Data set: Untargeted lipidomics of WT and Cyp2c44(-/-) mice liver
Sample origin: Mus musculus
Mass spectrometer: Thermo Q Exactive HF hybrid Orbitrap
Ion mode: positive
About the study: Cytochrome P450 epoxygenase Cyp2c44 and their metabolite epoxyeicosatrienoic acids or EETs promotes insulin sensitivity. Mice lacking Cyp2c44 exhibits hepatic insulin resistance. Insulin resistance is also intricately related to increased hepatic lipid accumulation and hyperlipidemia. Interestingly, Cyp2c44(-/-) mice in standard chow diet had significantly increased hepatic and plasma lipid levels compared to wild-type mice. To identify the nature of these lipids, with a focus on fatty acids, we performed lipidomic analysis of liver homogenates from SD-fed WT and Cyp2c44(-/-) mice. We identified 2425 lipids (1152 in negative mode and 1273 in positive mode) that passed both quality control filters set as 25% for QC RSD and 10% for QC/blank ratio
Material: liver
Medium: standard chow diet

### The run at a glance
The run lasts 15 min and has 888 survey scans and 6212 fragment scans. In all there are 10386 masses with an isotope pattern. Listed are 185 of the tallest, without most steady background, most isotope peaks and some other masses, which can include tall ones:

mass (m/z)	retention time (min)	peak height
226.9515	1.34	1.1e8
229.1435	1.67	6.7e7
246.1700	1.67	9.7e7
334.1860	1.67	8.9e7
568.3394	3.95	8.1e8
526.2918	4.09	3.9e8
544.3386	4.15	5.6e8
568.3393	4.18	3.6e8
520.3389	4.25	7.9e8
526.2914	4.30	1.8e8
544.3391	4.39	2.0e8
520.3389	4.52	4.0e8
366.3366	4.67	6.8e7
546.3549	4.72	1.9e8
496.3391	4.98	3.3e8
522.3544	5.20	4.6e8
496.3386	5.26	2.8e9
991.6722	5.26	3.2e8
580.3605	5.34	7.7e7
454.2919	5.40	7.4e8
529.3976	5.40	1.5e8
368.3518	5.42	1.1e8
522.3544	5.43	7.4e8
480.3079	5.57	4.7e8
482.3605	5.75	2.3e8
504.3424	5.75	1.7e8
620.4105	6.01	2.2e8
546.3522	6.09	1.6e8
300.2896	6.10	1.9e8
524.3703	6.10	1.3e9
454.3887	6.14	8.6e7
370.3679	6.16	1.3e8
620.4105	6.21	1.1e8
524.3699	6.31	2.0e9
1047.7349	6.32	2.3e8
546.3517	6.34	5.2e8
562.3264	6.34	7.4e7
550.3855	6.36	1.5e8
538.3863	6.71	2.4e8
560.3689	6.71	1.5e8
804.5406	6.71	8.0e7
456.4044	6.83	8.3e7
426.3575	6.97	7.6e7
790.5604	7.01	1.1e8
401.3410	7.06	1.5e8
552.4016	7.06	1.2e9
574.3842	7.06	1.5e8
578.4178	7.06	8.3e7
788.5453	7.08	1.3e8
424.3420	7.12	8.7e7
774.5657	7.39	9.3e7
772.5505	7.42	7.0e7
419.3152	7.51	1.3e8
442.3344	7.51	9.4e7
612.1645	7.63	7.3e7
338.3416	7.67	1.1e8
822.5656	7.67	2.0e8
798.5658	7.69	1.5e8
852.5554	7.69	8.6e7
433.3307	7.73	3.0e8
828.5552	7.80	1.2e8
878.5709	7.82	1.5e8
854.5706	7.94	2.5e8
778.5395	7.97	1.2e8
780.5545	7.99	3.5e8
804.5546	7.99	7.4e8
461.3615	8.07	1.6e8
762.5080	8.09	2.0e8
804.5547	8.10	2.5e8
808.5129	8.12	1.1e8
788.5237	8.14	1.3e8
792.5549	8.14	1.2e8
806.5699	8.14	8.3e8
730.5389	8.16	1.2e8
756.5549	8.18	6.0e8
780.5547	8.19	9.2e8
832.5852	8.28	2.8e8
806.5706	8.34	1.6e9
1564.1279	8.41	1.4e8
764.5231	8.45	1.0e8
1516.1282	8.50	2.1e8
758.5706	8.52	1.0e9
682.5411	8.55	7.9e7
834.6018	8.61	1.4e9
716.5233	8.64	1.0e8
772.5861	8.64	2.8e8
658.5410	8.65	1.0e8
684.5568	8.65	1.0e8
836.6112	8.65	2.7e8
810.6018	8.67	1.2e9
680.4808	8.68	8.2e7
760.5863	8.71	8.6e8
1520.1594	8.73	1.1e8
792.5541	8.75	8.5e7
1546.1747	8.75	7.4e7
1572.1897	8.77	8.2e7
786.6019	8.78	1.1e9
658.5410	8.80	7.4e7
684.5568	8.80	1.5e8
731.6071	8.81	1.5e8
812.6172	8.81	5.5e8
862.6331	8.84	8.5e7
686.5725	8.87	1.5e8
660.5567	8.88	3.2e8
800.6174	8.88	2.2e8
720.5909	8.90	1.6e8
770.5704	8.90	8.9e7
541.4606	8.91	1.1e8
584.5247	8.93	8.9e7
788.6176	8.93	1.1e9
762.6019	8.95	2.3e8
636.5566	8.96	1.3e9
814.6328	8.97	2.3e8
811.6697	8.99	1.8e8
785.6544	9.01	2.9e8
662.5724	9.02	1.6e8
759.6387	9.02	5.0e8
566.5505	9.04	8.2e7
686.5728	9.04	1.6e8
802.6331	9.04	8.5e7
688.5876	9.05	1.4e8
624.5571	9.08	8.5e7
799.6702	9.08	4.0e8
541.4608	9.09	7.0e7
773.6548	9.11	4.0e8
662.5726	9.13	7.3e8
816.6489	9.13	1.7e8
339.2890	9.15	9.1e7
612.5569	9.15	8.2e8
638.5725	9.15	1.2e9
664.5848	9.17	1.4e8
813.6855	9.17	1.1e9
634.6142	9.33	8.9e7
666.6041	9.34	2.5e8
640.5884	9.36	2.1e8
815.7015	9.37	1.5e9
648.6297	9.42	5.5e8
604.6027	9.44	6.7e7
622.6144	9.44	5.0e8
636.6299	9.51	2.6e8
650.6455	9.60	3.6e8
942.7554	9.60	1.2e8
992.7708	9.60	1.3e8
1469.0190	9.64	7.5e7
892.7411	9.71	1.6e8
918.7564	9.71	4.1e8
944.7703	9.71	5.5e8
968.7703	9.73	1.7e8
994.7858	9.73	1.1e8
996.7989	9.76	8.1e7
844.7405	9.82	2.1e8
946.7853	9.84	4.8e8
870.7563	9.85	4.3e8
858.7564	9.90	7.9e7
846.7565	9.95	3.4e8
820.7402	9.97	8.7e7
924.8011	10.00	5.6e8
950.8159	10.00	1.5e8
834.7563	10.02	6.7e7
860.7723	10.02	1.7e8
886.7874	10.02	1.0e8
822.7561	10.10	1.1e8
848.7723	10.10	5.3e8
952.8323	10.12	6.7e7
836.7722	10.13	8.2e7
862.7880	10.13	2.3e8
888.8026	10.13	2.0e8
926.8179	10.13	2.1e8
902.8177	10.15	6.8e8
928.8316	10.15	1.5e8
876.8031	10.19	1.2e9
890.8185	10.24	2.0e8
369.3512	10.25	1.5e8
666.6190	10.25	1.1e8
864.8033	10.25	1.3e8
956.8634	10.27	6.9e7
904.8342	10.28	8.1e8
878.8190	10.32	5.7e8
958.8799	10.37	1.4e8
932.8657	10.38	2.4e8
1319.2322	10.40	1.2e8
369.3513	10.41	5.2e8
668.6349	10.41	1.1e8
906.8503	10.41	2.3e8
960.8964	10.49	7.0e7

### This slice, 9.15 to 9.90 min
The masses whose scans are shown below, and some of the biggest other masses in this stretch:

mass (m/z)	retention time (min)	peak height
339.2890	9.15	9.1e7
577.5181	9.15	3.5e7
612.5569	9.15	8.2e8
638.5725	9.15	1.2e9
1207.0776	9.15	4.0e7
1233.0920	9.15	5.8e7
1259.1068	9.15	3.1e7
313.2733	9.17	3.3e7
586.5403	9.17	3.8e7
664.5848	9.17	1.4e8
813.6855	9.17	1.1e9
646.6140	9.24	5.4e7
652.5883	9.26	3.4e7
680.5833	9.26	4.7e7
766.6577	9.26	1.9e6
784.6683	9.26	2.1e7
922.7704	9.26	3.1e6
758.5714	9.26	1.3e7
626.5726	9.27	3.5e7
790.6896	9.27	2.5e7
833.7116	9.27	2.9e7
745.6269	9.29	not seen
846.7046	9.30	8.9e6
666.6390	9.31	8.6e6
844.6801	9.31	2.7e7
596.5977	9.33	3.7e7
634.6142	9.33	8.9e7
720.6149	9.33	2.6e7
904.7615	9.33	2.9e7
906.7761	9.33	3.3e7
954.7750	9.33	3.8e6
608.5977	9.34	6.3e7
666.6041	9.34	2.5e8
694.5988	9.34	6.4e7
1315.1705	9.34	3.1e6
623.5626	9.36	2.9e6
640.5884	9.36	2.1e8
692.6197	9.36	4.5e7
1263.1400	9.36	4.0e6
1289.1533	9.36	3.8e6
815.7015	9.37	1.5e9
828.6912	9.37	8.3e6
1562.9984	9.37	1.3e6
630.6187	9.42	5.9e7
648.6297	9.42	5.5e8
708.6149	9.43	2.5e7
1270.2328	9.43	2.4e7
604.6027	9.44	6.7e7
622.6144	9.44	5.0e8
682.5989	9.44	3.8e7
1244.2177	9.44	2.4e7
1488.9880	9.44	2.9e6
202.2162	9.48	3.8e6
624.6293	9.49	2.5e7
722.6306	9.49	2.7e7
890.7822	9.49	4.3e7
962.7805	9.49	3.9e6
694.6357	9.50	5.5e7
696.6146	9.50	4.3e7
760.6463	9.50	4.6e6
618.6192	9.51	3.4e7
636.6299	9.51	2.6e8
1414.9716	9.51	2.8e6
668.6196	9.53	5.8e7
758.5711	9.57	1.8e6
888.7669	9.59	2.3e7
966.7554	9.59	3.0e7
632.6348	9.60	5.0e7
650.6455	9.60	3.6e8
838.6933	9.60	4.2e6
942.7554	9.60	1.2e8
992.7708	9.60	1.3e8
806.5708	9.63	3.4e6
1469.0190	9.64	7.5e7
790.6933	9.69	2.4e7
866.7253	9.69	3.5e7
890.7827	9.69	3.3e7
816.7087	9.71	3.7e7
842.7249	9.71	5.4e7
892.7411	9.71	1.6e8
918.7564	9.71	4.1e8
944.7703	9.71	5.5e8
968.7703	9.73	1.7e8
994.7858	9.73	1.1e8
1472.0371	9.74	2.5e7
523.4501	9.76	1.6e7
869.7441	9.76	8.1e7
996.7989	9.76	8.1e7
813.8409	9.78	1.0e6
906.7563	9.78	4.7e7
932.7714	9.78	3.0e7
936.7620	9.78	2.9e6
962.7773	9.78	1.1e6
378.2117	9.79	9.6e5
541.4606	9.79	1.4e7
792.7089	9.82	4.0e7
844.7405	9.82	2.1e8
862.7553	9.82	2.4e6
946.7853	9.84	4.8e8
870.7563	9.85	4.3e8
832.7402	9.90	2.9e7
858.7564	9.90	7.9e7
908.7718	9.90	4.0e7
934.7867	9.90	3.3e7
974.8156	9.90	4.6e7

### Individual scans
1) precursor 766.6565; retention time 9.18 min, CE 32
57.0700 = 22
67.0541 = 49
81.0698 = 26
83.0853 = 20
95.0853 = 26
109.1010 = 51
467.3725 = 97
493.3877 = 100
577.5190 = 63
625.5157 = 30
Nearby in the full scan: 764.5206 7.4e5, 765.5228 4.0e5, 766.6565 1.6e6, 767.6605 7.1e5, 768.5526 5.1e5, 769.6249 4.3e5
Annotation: Best ion formula, uncertain: C46H88NO7+.
Peak assignments:
- m/z 577.5190 C37H69O4+
- m/z 493.3877 C30H53O5+
- m/z 467.3725 C28H51O5+
- m/z 109.1010 C8H13+
- m/z 95.0853 C7H11+
- m/z 83.0853 C6H11+
- m/z 81.0698 C6H9+
- m/z 67.0541 C5H7+
- m/z 57.0700 C4H9+

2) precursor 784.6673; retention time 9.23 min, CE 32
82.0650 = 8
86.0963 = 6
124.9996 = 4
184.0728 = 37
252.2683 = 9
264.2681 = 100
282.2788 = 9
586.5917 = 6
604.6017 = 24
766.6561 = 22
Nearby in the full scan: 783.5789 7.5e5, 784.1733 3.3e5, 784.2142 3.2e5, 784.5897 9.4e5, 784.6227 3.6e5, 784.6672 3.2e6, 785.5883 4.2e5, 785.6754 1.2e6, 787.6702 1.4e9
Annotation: hexosylceramide; HexCer 18:1;O2/22:0; C46H89NO8; [M+H]+.
Peak assignments:
- m/z 766.6561 C46H88NO7+ (H2O lost)
- m/z 604.6017 C40H78NO2+
- m/z 586.5917 C40H76NO+
- m/z 282.2788 C18H36NO+
- m/z 264.2681 C18H34N+
- m/z 252.2683 C17H34N+
- m/z 82.0650 C5H8N+

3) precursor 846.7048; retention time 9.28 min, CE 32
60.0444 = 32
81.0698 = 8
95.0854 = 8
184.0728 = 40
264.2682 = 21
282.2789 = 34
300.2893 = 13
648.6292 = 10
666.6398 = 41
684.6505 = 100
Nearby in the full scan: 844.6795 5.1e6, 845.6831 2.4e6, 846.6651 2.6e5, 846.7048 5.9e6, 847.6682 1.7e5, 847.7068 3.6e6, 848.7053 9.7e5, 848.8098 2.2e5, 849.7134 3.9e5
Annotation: Mass differences fit C6H10O5 to 684.6505, C6H12O6 to 666.6398. By mass alone: 95.0854 C7H11+, 81.0698 C6H9+, 60.0444 C2H6NO+.

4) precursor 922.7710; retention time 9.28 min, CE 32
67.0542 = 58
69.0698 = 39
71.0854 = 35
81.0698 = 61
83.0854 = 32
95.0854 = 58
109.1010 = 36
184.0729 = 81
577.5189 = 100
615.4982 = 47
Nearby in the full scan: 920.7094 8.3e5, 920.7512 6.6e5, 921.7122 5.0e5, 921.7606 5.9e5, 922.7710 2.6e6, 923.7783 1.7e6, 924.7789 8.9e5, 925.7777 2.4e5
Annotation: By mass alone: 109.1010 C8H13+, 95.0854 C7H11+, 83.0854 C6H11+, 81.0698 C6H9+, 71.0854 C5H11+, 69.0698 C5H9+, 67.0542 C5H7+.

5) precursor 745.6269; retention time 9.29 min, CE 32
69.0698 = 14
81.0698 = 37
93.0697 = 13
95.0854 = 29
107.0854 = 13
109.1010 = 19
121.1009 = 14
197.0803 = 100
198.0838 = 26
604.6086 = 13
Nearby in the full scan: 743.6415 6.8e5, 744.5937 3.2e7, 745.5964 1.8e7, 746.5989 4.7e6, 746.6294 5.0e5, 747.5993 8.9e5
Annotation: Best ion formula, uncertain: C42H86N2O6P+. A better scan would help confirm this.
Peak assignments:
- m/z 109.1010 C8H13+
- m/z 107.0854 C8H11+
- m/z 95.0854 C7H11+
- m/z 93.0697 C7H9+
- m/z 81.0698 C6H9+
- m/z 69.0698 C5H9+

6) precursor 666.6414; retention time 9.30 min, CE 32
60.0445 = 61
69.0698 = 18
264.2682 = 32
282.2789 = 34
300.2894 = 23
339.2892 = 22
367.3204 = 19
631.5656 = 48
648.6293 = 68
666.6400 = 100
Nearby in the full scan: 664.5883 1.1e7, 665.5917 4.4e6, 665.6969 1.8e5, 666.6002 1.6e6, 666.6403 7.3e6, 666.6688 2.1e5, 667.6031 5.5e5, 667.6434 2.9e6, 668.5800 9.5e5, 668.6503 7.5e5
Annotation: Tentatively the lipid Cer 42:1;O3 (C42H83NO4, [M+H]+).
Peak assignments:
- m/z 666.6400 C42H84NO4+ precursor
- m/z 648.6293 C42H82NO3+ (H2O lost)
- m/z 367.3204 C23H43O3+
- m/z 339.2892 C21H39O3+
- m/z 300.2894 C18H38NO2+
- m/z 282.2789 C18H36NO+
- m/z 264.2682 C18H34N+
- m/z 69.0698 C5H9+
- m/z 60.0445 C2H6NO+

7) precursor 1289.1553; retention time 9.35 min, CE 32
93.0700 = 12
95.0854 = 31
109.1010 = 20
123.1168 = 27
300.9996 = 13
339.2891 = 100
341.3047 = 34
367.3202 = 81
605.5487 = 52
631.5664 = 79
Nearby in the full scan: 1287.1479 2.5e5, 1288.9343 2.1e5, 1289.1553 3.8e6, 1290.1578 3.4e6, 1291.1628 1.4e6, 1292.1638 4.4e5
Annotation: By mass alone: 109.1010 C8H13+, 95.0854 C7H11+, 93.0700 C7H9+.

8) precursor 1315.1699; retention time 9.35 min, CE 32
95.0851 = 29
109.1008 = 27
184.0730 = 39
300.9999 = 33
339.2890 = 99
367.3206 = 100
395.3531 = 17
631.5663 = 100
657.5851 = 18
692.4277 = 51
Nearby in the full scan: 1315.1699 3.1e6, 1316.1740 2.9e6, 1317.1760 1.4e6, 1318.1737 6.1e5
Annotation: By mass alone: 109.1008 C8H13+, 95.0851 C7H11+.

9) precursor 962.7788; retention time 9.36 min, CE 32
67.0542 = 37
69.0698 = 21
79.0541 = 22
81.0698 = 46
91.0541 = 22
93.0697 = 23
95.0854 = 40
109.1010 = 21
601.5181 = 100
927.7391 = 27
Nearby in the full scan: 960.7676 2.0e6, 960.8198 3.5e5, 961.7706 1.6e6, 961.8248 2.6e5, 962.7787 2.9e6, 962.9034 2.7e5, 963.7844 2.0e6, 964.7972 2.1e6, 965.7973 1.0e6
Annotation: Mass differences fit H2O + NH3 to 927.7391. By mass alone: 109.1010 C8H13+, 95.0854 C7H11+, 93.0697 C7H9+, 91.0541 C7H7+, 81.0698 C6H9+, 79.0541 C6H7+, 69.0698 C5H9+, 67.0542 C5H7+. Commonly read as 91.0541 (benzyl or tropylium), though other structures fit. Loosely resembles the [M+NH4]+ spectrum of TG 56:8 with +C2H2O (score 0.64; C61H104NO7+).

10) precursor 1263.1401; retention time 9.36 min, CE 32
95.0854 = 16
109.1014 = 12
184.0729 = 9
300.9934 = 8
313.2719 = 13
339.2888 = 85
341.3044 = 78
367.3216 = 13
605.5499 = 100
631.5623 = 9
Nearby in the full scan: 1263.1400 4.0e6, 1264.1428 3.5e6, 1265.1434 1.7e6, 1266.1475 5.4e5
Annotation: Composition C78H152NO10+; not identified further. This ion alone may not settle the call.
Peak assignments:
- m/z 367.3216 C23H43O3+
- m/z 341.3044 C21H41O3+
- m/z 339.2888 C21H39O3+
- m/z 313.2719 C19H37O3+
- m/z 109.1014 C8H13+
- m/z 95.0854 C7H11+

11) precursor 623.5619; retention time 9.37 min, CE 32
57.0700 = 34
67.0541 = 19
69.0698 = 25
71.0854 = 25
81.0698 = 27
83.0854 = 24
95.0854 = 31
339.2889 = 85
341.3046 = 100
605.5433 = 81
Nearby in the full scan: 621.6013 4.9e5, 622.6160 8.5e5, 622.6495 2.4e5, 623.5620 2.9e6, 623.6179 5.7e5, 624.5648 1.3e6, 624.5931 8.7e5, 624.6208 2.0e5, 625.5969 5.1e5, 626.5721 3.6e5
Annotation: Best ion formula, uncertain: C39H75O5+.
Peak assignments:
- m/z 341.3046 C21H41O3+
- m/z 339.2889 C21H39O3+
- m/z 95.0854 C7H11+
- m/z 83.0854 C6H11+
- m/z 81.0698 C6H9+
- m/z 71.0854 C5H11+
- m/z 69.0698 C5H9+
- m/z 67.0541 C5H7+
- m/z 57.0700 C4H9+

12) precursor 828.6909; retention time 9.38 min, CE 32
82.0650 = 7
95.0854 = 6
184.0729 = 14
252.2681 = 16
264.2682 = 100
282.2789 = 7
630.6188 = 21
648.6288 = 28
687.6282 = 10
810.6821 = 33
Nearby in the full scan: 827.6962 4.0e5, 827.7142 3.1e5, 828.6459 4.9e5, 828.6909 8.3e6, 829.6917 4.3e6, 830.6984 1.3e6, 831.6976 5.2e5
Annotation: Likely formula C48H93NO9 ([M+H]+, ion C48H94NO9+).
Peak assignments:
- m/z 810.6821 C48H92NO8+ (H2O lost)
- m/z 687.6282 C45H83O4+
- m/z 648.6288 C42H82NO3+
- m/z 630.6188 C42H80NO2+
- m/z 282.2789 C18H36NO+
- m/z 264.2682 C18H34N+
- m/z 252.2681 C17H34N+
- m/z 95.0854 C7H11+
- m/z 82.0650 C5H8N+

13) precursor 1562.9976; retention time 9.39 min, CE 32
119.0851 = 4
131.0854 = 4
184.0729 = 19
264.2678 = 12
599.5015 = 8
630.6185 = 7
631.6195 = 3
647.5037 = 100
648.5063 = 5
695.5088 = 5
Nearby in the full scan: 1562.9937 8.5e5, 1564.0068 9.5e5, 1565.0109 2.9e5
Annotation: Best ion formula, uncertain: C89H146NO17P2+. Much of the strong signal is not assigned to this ion.

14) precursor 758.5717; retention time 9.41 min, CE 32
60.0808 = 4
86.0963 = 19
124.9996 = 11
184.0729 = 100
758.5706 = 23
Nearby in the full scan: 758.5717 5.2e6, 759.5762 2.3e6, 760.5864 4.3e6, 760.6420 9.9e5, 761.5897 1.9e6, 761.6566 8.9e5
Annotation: [M+H]+ of PC 34:2, C42H80NO8P (rule-based lipid annotation). Only the total of carbons and double bonds is known.
Peak assignments:
- m/z 758.5706 C42H81NO8P+ precursor
- m/z 184.0729 C5H15NO4P+
- m/z 124.9996 C2H6O4P+
- m/z 86.0963 C5H12N+

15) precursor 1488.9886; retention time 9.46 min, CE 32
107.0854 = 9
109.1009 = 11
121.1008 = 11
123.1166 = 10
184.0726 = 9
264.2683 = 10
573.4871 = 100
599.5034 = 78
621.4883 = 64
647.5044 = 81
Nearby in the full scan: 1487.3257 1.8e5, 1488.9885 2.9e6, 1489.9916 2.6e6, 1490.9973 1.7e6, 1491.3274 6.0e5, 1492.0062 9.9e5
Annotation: Best ion formula, uncertain: C83H144NO17P2+. Much of the strong signal is not assigned to this ion.

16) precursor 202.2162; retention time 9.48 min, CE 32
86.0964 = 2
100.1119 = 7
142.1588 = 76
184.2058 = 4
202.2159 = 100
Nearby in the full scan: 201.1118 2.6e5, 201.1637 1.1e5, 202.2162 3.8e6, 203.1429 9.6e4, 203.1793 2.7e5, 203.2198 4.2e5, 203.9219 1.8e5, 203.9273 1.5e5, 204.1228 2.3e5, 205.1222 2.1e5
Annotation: Composition C12H28NO+; not identified further.
Peak assignments:
- m/z 202.2159 C12H28NO+ precursor
- m/z 184.2058 C12H26N+ (H2O lost)
- m/z 142.1588 C9H20N+ (C3H8O lost)
- m/z 100.1119 C6H14N+

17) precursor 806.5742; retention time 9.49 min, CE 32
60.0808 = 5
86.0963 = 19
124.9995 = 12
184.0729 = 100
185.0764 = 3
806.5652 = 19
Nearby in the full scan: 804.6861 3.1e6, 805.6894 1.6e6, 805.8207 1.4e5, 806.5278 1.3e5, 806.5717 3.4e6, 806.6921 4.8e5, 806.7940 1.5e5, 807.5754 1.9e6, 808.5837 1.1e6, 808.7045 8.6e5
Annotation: Level 3: PC 38:6 | C46H80NO8P | [M+H]+. Sum composition; the individual chains are not resolved.
Peak assignments:
- m/z 806.5652 C46H81NO8P+ precursor
- m/z 184.0729 C5H15NO4P+
- m/z 124.9995 C2H6O4P+
- m/z 86.0963 C5H12N+
- m/z 60.0808 C3H10N+

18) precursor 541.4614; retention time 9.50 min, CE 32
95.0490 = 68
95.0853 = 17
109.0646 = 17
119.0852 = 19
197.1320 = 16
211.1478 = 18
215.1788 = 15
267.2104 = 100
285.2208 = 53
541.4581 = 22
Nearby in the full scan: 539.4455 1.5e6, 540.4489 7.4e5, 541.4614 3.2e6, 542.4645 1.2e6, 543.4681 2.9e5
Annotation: Composition C36H61O3+; not identified further.
Ranked candidates for C36H60O3 [M+H]+:
- CCCCCCCCCCCCCCCC(=O)OCC=C(C)C=CC=C(C)C=CC12OC1(C)CCCC2(C)C 16%
- not listed 84%
Peak assignments:
- m/z 541.4581 C36H61O3+ precursor
- m/z 285.2208 C20H29O+
- m/z 267.2104 C20H27+
- m/z 215.1788 C16H23+
- m/z 211.1478 C16H19+
- m/z 197.1320 C15H17+
- m/z 119.0852 C9H11+
- m/z 109.0646 C7H9O+
- m/z 95.0853 C7H11+
- m/z 95.0490 C6H7O+

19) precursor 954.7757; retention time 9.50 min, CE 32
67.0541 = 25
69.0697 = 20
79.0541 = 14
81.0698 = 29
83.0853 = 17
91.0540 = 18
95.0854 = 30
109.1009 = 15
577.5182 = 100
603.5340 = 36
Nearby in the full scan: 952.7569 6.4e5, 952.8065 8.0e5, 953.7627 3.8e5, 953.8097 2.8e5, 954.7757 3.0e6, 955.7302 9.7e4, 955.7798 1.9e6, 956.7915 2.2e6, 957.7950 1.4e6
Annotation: Composition C57H105NNaO8+; not identified further. This ion alone may not settle the call.
Peak assignments:
- m/z 109.1009 C8H13+
- m/z 95.0854 C7H11+
- m/z 91.0540 C7H7+
- m/z 83.0853 C6H11+
- m/z 81.0698 C6H9+
- m/z 79.0541 C6H7+
- m/z 69.0697 C5H9+
- m/z 67.0541 C5H7+

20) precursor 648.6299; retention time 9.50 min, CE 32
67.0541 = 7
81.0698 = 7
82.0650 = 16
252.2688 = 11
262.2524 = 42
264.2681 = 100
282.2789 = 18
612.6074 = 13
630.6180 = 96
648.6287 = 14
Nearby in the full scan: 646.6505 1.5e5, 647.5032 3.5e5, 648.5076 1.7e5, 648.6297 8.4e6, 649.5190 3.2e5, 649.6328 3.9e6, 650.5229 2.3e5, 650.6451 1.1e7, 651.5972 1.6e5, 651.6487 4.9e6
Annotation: Cer 42:2;O2, C42H81NO3, [M+H]+; ceramide by its class-specific fragments. Only the total of carbons and double bonds is known.
Peak assignments:
- m/z 648.6287 C42H82NO3+ precursor
- m/z 630.6180 C42H80NO2+ (H2O lost)
- m/z 612.6074 C42H78NO+ (2 H2O lost)
- m/z 282.2789 C18H36NO+
- m/z 264.2681 C18H34N+
- m/z 262.2524 C18H32N+
- m/z 252.2688 C17H34N+
- m/z 82.0650 C5H8N+
- m/z 81.0698 C6H9+
- m/z 67.0541 C5H7+

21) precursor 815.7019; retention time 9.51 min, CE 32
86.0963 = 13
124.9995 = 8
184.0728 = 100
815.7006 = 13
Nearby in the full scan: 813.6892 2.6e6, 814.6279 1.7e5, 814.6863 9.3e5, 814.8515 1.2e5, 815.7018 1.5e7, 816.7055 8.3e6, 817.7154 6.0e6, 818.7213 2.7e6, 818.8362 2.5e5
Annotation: Lipid: SM 42:1;O2 (C47H95N2O6P, [M+H]+). Only the total of carbons and double bonds is known.
Peak assignments:
- m/z 815.7006 C47H96N2O6P+ precursor
- m/z 184.0728 C5H15NO4P+
- m/z 124.9995 C2H6O4P+
- m/z 86.0963 C5H12N+

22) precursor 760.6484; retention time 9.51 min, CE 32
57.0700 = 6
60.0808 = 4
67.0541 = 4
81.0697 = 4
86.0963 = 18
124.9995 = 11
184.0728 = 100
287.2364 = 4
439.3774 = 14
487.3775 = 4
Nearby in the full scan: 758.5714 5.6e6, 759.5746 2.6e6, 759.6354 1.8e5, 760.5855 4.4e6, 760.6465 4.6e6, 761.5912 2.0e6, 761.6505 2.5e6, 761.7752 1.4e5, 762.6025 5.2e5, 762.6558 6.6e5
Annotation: By mass alone: 86.0963 C5H12N+, 57.0700 C4H9+.

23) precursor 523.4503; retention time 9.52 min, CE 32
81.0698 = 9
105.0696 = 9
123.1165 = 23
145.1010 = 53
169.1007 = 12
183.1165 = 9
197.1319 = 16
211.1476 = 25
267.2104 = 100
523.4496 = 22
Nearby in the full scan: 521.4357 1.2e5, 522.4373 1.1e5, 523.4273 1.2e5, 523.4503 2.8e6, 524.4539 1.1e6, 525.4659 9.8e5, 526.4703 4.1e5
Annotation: Composition C36H59O2+; not identified further.
Ranked candidates:
- CCCCCCCCCCCCCCCC(=O)OCC=C(C)C=CC=C(C)C#CC1=C(C)CCCC1(C)C as [M+H]+ (in silico) 7%
- CCCCCCCCCCCCCCCC(=O)OCC=C(C)C(O)C#CC(C)=CCC1=C(C)CCCC1(C)C as [M+H-H2O]+ 3%
- not listed 90%
Peak assignments:
- m/z 523.4496 C36H59O2+ precursor
- m/z 267.2104 C20H27+
- m/z 211.1476 C16H19+
- m/z 197.1319 C15H17+
- m/z 183.1165 C14H15+
- m/z 169.1007 C13H13+
- m/z 145.1010 C11H13+
- m/z 105.0696 C8H9+
- m/z 81.0698 C6H9+

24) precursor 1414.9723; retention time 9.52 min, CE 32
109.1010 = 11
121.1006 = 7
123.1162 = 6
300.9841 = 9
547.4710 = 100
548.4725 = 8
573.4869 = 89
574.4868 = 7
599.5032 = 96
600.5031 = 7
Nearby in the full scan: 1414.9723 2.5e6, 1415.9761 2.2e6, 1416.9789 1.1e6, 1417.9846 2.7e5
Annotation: Best ion formula, uncertain: C77H142NO17P2+. Much of the strong signal is not assigned to this ion.

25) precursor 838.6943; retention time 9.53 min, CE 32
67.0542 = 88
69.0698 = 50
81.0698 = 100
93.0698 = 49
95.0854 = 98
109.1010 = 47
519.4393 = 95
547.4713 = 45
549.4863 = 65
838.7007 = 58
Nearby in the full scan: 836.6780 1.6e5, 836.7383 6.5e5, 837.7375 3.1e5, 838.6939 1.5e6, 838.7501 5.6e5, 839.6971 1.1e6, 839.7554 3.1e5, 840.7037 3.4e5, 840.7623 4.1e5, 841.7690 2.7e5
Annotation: By mass alone: 109.1010 C8H13+, 95.0854 C7H11+, 93.0698 C7H9+, 81.0698 C6H9+, 69.0698 C5H9+, 67.0542 C5H7+.

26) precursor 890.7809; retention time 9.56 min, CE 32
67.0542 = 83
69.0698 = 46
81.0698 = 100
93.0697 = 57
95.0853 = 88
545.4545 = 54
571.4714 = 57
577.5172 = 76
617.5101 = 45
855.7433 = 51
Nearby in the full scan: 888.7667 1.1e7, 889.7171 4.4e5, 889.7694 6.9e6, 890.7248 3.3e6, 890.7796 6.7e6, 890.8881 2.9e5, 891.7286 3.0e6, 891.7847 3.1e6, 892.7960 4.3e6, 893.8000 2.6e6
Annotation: Likely formula C55H100O7 ([M+NH4]+, ion C55H104NO7+). A better scan would help confirm this.
Peak assignments:
- m/z 855.7433 C55H99O6+ (H2O + NH3 lost)
- m/z 617.5101 C39H69O5+
- m/z 577.5172 C37H69O4+
- m/z 545.4545 C35H61O4+
- m/z 95.0853 C7H11+
- m/z 93.0697 C7H9+
- m/z 81.0698 C6H9+
- m/z 69.0698 C5H9+
- m/z 67.0542 C5H7+

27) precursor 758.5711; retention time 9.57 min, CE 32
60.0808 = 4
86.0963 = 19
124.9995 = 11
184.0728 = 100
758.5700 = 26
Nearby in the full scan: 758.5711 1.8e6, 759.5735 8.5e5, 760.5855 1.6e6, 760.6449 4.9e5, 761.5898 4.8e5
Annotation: phosphatidylcholine; PC 34:2; C42H80NO8P; [M+H]+. Sum composition; the individual chains are not resolved.
Peak assignments:
- m/z 758.5700 C42H81NO8P+ precursor
- m/z 184.0728 C5H15NO4P+
- m/z 124.9995 C2H6O4P+
- m/z 86.0963 C5H12N+
- m/z 60.0808 C3H10N+

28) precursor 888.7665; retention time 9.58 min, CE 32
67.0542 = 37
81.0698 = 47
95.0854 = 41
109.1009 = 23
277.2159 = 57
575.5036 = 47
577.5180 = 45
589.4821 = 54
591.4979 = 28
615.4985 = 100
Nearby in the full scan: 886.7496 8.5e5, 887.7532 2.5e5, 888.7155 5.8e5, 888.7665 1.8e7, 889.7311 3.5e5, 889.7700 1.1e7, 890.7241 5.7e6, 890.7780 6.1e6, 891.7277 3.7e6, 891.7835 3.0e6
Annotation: Best ion formula, uncertain: C55H102NO7+.
Peak assignments:
- m/z 615.4985 C39H67O5+
- m/z 591.4979 C37H67O5+
- m/z 589.4821 C37H65O5+
- m/z 577.5180 C37H69O4+
- m/z 575.5036 C37H67O4+
- m/z 277.2159 C18H29O2+
- m/z 109.1009 C8H13+
- m/z 95.0854 C7H11+
- m/z 81.0698 C6H9+
- m/z 67.0542 C5H7+

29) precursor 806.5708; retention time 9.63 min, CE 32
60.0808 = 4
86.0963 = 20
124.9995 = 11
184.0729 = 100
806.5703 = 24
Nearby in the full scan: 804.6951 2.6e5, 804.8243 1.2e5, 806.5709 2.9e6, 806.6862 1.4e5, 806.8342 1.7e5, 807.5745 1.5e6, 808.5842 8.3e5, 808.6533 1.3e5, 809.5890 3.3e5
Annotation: PC 38:6, C46H80NO8P, [M+H]+; phosphatidylcholine by its class-specific fragments.
Peak assignments:
- m/z 806.5703 C46H81NO8P+ precursor
- m/z 184.0729 C5H15NO4P+
- m/z 124.9995 C2H6O4P+
- m/z 86.0963 C5H12N+

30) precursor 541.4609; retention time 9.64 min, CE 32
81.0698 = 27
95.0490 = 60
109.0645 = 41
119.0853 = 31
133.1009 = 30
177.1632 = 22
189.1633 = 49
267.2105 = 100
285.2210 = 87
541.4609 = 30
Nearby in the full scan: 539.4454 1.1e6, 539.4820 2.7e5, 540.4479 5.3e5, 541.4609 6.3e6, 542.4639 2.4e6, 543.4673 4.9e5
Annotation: Composition C36H61O3+; not identified further.
Ranked candidates for C36H60O3 [M+H]+:
- CCCCCCCCCCCCCCCC(=O)OCC=C(C)C=CC=C(C)C=CC12OC1(C)CCCC2(C)C 16%
- not listed 84%
Peak assignments:
- m/z 541.4609 C36H61O3+ precursor
- m/z 285.2210 C20H29O+
- m/z 267.2105 C20H27+
- m/z 189.1633 C14H21+
- m/z 177.1632 C13H21+
- m/z 133.1009 C10H13+
- m/z 119.0853 C9H11+
- m/z 109.0645 C7H9O+
- m/z 95.0490 C6H7O+
- m/z 81.0698 C6H9+

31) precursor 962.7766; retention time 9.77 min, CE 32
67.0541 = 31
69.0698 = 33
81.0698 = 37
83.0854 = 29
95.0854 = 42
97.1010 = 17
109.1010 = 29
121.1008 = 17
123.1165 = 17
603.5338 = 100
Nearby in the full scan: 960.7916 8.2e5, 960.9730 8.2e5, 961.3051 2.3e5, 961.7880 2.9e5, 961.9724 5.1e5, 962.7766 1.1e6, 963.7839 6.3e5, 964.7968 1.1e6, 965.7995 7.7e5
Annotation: By mass alone: 109.1010 C8H13+, 97.1010 C7H13+, 95.0854 C7H11+, 83.0854 C6H11+, 81.0698 C6H9+, 69.0698 C5H9+, 67.0541 C5H7+.

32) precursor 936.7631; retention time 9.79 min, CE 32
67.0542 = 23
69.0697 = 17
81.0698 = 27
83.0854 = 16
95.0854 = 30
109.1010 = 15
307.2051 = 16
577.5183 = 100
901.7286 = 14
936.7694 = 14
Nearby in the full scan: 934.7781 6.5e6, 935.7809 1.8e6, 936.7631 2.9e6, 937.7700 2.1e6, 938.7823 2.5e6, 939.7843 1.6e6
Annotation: Best ion formula, uncertain: C57H103NNaO7+. This ion alone may not settle the call.
Peak assignments:
- m/z 936.7694 C57H103NNaO7+ precursor
- m/z 307.2051 C22H27O+
- m/z 109.1010 C8H13+
- m/z 95.0854 C7H11+
- m/z 83.0854 C6H11+
- m/z 81.0698 C6H9+
- m/z 69.0697 C5H9+
- m/z 67.0542 C5H7+

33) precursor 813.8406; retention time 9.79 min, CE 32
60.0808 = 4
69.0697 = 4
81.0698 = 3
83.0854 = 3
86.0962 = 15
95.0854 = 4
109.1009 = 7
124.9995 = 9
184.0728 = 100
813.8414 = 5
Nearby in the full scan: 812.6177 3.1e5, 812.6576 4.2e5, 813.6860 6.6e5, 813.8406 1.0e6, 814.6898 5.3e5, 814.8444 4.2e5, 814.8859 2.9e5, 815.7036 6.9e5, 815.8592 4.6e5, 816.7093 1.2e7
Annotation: By mass alone: 109.1009 C8H13+, 86.0962 C5H12N+.

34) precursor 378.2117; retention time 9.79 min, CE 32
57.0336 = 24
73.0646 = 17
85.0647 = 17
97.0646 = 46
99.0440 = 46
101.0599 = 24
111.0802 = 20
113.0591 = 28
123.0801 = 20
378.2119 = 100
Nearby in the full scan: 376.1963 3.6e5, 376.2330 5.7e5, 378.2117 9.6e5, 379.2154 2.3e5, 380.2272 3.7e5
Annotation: Best ion formula, uncertain: C17H32NO8+. The call may need more than this one scan.
Peak assignments:
- m/z 378.2119 C17H32NO8+ precursor
- m/z 113.0591 C6H9O2+
- m/z 111.0802 C7H11O+
- m/z 101.0599 C5H9O2+
- m/z 99.0440 C5H7O2+
- m/z 97.0646 C6H9O+
- m/z 85.0647 C5H9O+
- m/z 73.0646 C4H9O+
- m/z 57.0336 C3H5O+

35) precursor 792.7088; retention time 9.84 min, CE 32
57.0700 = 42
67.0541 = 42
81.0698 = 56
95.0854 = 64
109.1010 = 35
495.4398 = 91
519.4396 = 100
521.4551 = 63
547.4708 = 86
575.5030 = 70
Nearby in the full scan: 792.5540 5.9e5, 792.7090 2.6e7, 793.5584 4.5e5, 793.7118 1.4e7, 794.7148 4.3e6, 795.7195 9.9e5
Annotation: Level 3: TG 46:2 | C49H90O6 | [M+NH4]+. Sum composition; the individual chains are not resolved.
Peak assignments:
- m/z 575.5030 C37H67O4+
- m/z 547.4708 C35H63O4+
- m/z 521.4551 C33H61O4+
- m/z 519.4396 C33H59O4+
- m/z 495.4398 C31H59O4+
- m/z 109.1010 C8H13+
- m/z 95.0854 C7H11+
- m/z 81.0698 C6H9+
- m/z 67.0541 C5H7+
- m/z 57.0700 C4H9+

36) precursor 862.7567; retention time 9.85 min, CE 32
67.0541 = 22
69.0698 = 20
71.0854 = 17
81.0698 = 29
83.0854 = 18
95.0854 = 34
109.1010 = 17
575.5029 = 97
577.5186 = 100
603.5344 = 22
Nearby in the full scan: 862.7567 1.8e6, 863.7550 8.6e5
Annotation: Likely formula C53H96O7 ([M+NH4]+, ion C53H100NO7+).
Peak assignments:
- m/z 603.5344 C39H71O4+
- m/z 577.5186 C37H69O4+
- m/z 575.5029 C37H67O4+
- m/z 109.1010 C8H13+
- m/z 95.0854 C7H11+
- m/z 83.0854 C6H11+
- m/z 81.0698 C6H9+
- m/z 71.0854 C5H11+
- m/z 69.0698 C5H9+
- m/z 67.0541 C5H7+

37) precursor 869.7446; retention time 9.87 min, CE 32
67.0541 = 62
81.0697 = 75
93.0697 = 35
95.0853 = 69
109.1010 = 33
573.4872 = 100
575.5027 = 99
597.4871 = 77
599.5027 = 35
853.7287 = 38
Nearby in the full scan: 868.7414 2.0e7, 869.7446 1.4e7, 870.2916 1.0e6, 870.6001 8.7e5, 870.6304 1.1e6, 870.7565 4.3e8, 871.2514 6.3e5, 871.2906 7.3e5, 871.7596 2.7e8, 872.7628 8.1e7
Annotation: Best ion formula, uncertain: C55H98NO6+.

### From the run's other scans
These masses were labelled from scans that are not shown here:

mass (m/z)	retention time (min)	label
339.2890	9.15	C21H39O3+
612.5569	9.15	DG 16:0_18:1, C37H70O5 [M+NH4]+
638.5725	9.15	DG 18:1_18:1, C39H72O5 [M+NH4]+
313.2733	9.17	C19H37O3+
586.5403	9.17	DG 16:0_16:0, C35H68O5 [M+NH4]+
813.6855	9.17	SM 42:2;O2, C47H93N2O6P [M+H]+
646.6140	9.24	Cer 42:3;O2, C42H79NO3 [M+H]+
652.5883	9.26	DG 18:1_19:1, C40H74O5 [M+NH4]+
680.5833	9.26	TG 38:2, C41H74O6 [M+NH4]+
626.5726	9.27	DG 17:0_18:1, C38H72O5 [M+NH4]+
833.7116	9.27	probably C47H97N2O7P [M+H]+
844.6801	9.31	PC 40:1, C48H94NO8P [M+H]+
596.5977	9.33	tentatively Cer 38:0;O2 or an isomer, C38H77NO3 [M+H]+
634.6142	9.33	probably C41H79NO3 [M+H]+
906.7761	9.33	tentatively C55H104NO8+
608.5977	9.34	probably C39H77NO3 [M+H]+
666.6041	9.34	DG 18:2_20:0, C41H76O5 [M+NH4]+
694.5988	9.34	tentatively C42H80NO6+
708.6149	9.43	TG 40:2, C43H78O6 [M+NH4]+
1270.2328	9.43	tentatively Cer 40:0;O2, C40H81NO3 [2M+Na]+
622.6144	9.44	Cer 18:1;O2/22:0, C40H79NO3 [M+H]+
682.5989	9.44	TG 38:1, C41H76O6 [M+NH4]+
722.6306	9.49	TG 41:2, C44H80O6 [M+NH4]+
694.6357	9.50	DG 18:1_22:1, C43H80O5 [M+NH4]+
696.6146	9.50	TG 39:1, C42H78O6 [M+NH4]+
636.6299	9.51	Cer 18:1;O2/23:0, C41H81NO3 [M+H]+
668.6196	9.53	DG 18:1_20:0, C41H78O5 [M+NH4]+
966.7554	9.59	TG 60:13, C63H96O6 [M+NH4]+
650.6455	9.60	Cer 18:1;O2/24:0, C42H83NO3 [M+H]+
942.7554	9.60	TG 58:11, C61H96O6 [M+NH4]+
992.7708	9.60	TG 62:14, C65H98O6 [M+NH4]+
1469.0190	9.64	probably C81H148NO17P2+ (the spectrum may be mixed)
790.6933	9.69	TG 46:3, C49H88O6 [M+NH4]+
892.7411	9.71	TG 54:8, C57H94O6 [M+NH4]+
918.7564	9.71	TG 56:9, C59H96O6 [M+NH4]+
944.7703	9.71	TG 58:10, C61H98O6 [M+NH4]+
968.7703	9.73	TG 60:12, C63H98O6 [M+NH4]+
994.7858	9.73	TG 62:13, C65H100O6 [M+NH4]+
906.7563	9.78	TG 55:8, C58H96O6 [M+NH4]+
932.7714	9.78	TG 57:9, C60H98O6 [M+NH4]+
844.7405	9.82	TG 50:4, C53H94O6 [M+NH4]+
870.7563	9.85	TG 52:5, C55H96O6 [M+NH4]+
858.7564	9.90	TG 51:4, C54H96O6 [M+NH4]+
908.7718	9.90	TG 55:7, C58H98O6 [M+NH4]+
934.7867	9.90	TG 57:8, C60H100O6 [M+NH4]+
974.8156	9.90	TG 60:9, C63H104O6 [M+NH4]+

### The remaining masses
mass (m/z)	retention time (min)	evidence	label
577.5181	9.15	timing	probably [M+H-H2O]+ of the molecule that gives 612.5569 (DG 16:0_18:1)
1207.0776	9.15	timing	probably [2M+NH4]+ of the molecule that gives 612.5569 (DG 16:0_18:1)
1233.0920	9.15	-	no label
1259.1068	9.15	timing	probably [2M+NH4]+ of the molecule that gives 638.5725 (DG 18:1_18:1)
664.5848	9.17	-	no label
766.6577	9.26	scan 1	tentatively C46H88NO7+
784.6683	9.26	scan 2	HexCer 18:1;O2/22:0, C46H89NO8 [M+H]+
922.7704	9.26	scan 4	no label
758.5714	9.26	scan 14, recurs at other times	PC 34:2, C42H80NO8P [M+H]+ (perhaps background, or a peak's tail)
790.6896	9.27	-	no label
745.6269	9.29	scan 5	tentatively C42H86N2O6P+ (not in the survey scan, so doubtful)
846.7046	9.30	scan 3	no label
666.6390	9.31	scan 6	tentatively Cer 42:1;O3, C42H83NO4 [M+H]+
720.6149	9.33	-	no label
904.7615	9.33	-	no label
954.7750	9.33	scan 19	probably C57H105NNaO8+
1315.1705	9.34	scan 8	no label
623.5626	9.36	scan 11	tentatively C39H75O5+, which with 640.5884 and 1263.1400 fits [M+H]+ of C39H74O5
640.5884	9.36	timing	probably [M+NH4]+ of the molecule that gives 623.5626 (tentatively C39H74O5)
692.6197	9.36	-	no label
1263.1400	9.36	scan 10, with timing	probably [2M+NH4]+ of the molecule that gives 623.5626 (tentatively C39H74O5)
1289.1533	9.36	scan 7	no label
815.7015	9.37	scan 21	SM 42:1;O2, C47H95N2O6P [M+H]+
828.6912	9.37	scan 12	probably C48H93NO9 [M+H]+
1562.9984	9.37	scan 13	tentatively C89H146NO17P2+ (the spectrum may be mixed)
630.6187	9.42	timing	probably [M+H-H2O]+ of the molecule that gives 648.6297 (Cer 42:2;O2)
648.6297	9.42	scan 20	Cer 42:2;O2, C42H81NO3 [M+H]+
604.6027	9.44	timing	probably [M+H-H2O]+ of the molecule that gives 622.6144 (Cer 18:1;O2/22:0)
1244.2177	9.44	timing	probably [2M+H]+ of the molecule that gives 622.6144 (Cer 18:1;O2/22:0)
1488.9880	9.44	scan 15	tentatively C83H144NO17P2+ (the spectrum may be mixed)
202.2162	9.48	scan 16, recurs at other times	C12H28NO+ (perhaps background, or a peak's tail)
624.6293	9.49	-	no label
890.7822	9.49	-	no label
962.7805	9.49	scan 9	no label
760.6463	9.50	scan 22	no label
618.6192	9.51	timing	probably [M+H-H2O]+ of the molecule that gives 636.6299 (Cer 18:1;O2/23:0)
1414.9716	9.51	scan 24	tentatively C77H142NO17P2+ (the spectrum may be mixed)
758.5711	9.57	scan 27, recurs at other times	PC 34:2, C42H80NO8P [M+H]+ (perhaps background, or a peak's tail)
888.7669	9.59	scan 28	tentatively C55H102NO7+
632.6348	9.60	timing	probably [M+H-H2O]+ of the molecule that gives 650.6455 (Cer 18:1;O2/24:0)
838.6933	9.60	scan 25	no label
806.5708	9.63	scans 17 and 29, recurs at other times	PC 38:6, C46H80NO8P [M+H]+ (perhaps background, or a peak's tail)
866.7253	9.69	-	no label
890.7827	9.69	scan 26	probably C55H100O7 [M+NH4]+
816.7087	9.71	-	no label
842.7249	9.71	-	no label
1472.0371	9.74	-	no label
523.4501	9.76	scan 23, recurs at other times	C36H59O2+ (perhaps background, or a peak's tail)
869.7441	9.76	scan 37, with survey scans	probably an isotope peak of 868.7406
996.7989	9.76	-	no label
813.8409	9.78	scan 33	no label
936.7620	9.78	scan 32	tentatively C57H103NNaO7+
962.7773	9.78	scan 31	no label
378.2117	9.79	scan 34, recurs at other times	tentatively C17H32NO8+ (perhaps background, or a peak's tail)
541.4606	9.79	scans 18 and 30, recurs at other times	C36H61O3+ (perhaps background, or a peak's tail)
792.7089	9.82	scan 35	TG 46:2, C49H90O6 [M+NH4]+
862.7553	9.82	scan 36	probably C53H96O7 [M+NH4]+
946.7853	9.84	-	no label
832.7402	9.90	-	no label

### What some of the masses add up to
- At 9.15 min, 2 masses probably come from one molecule, DG 18:1_18:1 (C39H72O5): 638.5725 [M+NH4]+ and 1259.1068 [2M+NH4]+.
- At 9.15 min, 3 masses probably come from one molecule, DG 16:0_18:1 (C37H70O5): 612.5569 [M+NH4]+, 577.5181 [M+H-H2O]+ and 1207.0776 [2M+NH4]+.
- At 9.36 min, 3 masses probably come from one molecule, C39H74O5: 623.5626 [M+H]+, 640.5884 [M+NH4]+ and 1263.1400 [2M+NH4]+.
- At 9.42 min, 2 masses probably come from one molecule, Cer 42:2;O2 (C42H81NO3): 648.6297 [M+H]+ and 630.6187 [M+H-H2O]+.
- At 9.44 min, 3 masses probably come from one molecule, Cer 18:1;O2/22:0 (C40H79NO3): 622.6144 [M+H]+, 604.6027 [M+H-H2O]+ and 1244.2177 [2M+H]+.
- At 9.51 min, 2 masses probably come from one molecule, Cer 18:1;O2/23:0 (C41H81NO3): 636.6299 [M+H]+ and 618.6192 [M+H-H2O]+.
- At 9.60 min, 2 masses probably come from one molecule, Cer 18:1;O2/24:0 (C42H83NO3): 650.6455 [M+H]+ and 632.6348 [M+H-H2O]+.